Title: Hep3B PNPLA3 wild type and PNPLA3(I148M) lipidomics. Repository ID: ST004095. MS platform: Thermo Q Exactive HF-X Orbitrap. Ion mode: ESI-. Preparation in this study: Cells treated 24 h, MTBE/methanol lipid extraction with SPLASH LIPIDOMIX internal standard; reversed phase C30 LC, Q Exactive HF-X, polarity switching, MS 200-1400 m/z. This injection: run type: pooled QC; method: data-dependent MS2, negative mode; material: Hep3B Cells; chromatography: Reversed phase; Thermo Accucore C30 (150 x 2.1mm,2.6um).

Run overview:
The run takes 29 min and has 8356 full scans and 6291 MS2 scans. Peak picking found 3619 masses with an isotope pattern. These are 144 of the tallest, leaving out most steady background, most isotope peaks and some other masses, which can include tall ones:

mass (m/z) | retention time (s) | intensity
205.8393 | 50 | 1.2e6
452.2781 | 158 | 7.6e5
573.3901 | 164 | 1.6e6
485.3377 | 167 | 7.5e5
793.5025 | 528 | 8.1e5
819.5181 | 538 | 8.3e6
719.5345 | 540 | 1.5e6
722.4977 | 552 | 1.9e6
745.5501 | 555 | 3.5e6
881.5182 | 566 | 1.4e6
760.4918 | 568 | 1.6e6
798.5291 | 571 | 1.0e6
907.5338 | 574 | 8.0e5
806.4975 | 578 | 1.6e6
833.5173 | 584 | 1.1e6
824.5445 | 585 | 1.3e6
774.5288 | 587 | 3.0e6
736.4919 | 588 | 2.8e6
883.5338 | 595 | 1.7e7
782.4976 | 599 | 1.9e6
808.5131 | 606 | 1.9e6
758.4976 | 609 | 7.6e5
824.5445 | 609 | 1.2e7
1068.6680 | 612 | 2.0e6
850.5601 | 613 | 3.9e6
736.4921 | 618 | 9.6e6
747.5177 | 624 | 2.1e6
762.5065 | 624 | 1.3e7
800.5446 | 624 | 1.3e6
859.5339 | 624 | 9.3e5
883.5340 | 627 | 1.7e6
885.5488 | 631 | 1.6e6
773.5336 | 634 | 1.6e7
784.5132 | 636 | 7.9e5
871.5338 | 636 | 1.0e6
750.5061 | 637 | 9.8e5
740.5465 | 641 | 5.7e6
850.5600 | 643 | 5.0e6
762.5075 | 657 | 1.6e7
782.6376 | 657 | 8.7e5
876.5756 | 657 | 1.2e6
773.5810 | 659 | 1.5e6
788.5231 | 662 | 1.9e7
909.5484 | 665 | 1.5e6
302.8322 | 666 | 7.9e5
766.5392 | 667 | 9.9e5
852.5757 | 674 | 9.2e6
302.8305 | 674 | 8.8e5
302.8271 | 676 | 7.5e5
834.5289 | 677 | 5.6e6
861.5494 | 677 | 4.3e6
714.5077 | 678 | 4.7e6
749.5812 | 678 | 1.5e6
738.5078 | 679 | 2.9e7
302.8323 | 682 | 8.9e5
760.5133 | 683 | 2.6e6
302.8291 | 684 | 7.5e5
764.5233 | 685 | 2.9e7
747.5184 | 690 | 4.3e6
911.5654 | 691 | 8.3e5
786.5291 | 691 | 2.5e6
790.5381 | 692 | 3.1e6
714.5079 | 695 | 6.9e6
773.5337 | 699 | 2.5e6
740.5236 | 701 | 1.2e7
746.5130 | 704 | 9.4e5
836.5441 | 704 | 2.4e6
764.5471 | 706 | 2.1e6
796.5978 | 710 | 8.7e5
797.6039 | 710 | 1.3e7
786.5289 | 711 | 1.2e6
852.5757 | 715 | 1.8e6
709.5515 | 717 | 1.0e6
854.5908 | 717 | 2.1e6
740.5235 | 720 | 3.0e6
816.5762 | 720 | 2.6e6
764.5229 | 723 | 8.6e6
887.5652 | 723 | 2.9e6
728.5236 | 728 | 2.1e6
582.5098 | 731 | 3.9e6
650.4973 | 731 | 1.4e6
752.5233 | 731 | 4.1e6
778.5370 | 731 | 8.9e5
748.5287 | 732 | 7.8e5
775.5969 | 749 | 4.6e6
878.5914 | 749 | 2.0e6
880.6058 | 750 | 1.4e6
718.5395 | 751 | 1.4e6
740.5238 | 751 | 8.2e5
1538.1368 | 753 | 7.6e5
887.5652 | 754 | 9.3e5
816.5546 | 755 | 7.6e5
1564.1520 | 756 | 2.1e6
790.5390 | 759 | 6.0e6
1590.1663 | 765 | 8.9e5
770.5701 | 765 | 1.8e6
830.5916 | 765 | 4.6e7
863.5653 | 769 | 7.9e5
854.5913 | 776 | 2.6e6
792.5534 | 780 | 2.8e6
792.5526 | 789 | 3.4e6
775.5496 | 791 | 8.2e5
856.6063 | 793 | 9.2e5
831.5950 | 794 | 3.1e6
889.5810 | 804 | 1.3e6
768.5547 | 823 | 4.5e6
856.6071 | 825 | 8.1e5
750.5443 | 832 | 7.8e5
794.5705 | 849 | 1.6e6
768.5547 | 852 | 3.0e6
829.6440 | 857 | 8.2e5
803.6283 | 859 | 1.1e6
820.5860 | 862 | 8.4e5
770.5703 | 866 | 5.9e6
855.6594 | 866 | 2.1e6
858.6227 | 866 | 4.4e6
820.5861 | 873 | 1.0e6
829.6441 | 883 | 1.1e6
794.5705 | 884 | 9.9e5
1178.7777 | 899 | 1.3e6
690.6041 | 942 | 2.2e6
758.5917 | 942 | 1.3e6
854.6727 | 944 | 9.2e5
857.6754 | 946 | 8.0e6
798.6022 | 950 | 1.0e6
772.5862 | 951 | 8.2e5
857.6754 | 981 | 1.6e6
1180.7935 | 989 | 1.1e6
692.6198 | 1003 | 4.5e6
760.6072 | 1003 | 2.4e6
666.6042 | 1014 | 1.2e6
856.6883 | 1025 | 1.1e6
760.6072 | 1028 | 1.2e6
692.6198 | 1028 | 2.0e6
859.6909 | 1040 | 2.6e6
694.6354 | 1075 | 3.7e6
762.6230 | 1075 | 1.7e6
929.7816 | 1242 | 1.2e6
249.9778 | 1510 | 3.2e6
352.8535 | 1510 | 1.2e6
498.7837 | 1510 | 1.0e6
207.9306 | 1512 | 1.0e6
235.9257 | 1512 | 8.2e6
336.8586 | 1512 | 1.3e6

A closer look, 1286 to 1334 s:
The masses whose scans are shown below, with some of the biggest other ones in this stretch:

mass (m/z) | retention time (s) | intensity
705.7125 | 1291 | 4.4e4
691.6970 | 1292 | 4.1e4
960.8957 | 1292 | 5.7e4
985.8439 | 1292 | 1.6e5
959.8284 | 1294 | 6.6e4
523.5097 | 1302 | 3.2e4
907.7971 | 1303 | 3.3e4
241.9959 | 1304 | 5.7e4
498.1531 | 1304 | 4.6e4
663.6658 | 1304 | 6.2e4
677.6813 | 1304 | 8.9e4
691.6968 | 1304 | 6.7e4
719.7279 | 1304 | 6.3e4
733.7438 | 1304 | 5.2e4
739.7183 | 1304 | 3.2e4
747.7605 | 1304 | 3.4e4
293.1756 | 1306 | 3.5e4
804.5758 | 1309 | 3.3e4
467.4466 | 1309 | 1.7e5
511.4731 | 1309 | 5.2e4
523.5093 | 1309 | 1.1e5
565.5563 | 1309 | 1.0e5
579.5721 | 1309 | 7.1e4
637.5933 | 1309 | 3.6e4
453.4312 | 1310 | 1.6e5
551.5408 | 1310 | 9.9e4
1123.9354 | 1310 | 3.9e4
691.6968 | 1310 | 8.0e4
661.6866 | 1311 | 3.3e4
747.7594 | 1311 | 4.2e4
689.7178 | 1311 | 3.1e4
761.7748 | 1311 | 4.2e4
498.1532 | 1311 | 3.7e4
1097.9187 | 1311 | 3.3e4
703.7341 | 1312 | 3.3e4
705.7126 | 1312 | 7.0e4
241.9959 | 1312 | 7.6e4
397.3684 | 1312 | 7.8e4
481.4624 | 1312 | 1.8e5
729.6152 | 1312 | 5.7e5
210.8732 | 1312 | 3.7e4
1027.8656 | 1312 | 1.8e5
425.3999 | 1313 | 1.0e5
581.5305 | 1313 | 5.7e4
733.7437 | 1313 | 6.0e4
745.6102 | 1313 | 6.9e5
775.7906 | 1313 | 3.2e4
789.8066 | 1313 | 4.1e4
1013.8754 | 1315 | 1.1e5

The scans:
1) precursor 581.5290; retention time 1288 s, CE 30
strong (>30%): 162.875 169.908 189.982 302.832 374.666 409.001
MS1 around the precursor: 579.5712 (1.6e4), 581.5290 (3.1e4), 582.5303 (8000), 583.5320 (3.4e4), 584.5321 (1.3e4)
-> Reads as inorganic or metal-containing ion. Estimated probability 0.65.

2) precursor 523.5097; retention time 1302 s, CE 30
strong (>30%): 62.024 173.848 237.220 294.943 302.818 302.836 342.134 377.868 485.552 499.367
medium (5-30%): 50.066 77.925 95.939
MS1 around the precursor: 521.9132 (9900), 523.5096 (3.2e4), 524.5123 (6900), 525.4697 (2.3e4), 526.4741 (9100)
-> Reads as inorganic or metal-containing ion. Estimated probability 0.65.

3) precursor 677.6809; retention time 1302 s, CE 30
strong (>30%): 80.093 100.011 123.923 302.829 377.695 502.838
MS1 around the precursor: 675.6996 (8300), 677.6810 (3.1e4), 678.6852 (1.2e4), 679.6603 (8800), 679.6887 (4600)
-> Reads as inorganic or metal-containing ion. Estimated probability 0.65.

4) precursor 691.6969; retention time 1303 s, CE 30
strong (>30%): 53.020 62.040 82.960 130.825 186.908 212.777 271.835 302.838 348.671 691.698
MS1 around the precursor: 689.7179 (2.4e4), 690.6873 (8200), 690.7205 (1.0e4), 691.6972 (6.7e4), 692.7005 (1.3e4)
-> Reads as inorganic or metal-containing ion. Estimated probability 0.65.

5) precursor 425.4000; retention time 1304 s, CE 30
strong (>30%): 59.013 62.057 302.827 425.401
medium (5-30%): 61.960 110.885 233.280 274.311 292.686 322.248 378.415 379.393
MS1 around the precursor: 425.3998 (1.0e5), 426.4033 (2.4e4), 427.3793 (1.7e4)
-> Ion formula probably C27H53O3-. Much of the strong signal is not assigned to this ion.

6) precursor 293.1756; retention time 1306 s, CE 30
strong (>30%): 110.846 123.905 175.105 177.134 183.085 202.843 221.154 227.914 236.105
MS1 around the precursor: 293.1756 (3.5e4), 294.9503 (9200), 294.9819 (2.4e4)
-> Ion formula probably C17H25O4-. Much of the strong signal is not assigned to this ion.

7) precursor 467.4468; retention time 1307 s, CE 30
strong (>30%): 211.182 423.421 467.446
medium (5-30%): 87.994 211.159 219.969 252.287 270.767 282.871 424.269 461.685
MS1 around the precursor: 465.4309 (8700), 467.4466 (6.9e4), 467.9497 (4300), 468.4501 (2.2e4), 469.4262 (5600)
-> Ion formula probably C30H59O3-. Much of the strong signal is not assigned to this ion.

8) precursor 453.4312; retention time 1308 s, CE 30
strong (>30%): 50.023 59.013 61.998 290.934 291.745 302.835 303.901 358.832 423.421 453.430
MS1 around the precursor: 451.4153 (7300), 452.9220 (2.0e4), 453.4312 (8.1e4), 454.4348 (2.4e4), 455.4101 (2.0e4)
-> Ion formula probably C29H57O3-. Much of the strong signal is not assigned to this ion.

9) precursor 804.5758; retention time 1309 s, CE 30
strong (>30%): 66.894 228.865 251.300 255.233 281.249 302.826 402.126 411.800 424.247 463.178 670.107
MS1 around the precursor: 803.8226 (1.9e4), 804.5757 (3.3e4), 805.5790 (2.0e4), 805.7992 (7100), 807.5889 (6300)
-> Ion formula probably C43H83NO10P-. Much of the strong signal is not assigned to this ion.

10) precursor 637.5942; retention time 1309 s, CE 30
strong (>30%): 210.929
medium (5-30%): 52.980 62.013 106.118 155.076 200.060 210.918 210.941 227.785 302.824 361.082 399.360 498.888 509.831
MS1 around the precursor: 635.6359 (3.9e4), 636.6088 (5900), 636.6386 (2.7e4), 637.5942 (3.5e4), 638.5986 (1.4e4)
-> Reads as inorganic or metal-containing ion. Estimated probability 0.65.

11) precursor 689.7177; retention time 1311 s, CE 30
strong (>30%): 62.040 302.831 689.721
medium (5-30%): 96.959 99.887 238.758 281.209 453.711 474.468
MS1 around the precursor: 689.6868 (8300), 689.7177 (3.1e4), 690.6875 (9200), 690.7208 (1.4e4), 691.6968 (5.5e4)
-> Reads as inorganic or metal-containing ion. Estimated probability 0.65.

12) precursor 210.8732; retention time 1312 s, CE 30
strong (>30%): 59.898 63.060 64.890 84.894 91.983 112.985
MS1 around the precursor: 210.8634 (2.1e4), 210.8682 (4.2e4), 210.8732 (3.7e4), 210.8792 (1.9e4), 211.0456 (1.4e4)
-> Reads as inorganic or metal-containing ion. Estimated probability 0.65. The spectrum may be mixed.

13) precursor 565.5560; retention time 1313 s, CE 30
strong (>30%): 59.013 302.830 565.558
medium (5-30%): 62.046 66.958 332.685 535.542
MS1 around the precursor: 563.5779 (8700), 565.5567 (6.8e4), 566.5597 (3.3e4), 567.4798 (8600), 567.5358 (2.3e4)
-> Reads as inorganic or metal-containing ion. Estimated probability 0.65.

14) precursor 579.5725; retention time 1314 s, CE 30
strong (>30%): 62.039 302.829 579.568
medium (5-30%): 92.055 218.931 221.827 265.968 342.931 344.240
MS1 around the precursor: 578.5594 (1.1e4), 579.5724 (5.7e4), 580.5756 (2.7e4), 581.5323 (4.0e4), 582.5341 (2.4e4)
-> Reads as inorganic or metal-containing ion. Estimated probability 0.65.

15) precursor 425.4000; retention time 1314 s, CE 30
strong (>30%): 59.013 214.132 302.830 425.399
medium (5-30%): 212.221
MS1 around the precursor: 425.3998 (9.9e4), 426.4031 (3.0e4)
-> Ion formula probably C27H53O3-.

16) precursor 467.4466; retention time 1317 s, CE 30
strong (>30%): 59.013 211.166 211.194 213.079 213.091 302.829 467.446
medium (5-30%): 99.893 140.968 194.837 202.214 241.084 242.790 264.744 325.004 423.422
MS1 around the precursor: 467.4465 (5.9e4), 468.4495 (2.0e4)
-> Ion formula probably C30H59O3-. Much of the strong signal is not assigned to this ion.

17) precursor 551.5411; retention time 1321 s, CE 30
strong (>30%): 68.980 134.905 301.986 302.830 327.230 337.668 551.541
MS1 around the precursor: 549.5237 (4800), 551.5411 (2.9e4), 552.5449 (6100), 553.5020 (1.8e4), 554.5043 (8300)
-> Reads as inorganic or metal-containing ion. Estimated probability 0.65.

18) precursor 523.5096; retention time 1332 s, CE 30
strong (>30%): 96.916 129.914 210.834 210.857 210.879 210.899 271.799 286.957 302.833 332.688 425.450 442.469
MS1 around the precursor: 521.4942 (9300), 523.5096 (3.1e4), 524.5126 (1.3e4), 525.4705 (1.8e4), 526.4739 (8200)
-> Reads as inorganic or metal-containing ion. Estimated probability 0.65.

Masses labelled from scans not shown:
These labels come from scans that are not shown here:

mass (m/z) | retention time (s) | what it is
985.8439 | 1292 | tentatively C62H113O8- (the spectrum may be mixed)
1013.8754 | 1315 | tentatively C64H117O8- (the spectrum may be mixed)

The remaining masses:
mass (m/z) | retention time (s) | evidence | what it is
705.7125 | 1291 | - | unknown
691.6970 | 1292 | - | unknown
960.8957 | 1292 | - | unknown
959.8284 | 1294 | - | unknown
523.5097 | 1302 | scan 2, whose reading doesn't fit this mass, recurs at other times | unknown (perhaps background, or a peak's tail)
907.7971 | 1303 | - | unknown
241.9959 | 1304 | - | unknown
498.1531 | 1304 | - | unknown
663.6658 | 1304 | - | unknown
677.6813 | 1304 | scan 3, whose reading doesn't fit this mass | unknown
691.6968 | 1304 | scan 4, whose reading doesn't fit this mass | unknown
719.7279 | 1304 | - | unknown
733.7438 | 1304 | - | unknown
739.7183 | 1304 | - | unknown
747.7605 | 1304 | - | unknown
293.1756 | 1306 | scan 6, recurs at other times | tentatively C17H25O4- (the spectrum may be mixed) (perhaps background, or a peak's tail)
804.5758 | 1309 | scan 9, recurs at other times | tentatively C43H83NO10P- (the spectrum may be mixed) (perhaps background, or a peak's tail)
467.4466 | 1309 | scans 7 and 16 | tentatively C30H59O3- (the spectrum may be mixed)
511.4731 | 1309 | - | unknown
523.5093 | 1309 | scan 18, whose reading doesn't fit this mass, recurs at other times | unknown (perhaps background, or a peak's tail)
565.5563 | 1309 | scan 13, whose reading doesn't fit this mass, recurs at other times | unknown (perhaps background, or a peak's tail)
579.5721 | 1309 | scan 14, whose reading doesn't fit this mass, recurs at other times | unknown (perhaps background, or a peak's tail)
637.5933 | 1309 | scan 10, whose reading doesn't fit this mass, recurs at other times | unknown (perhaps background, or a peak's tail)
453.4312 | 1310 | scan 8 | tentatively C29H57O3- (the spectrum may be mixed)
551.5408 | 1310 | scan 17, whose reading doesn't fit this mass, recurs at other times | unknown (perhaps background, or a peak's tail)
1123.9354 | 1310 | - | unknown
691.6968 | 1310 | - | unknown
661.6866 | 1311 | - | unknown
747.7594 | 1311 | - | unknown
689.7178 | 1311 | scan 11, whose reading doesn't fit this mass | unknown
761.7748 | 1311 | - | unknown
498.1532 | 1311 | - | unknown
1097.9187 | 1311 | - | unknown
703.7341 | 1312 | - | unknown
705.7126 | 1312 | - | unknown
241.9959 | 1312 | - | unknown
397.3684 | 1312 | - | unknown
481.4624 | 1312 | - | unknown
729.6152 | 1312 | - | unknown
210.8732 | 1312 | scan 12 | probably an inorganic or metal-containing ion
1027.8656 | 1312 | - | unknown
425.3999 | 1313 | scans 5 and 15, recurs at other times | tentatively C27H53O3- (the spectrum may be mixed) (perhaps background, or a peak's tail)
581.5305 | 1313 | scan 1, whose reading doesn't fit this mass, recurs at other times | unknown (perhaps background, or a peak's tail)
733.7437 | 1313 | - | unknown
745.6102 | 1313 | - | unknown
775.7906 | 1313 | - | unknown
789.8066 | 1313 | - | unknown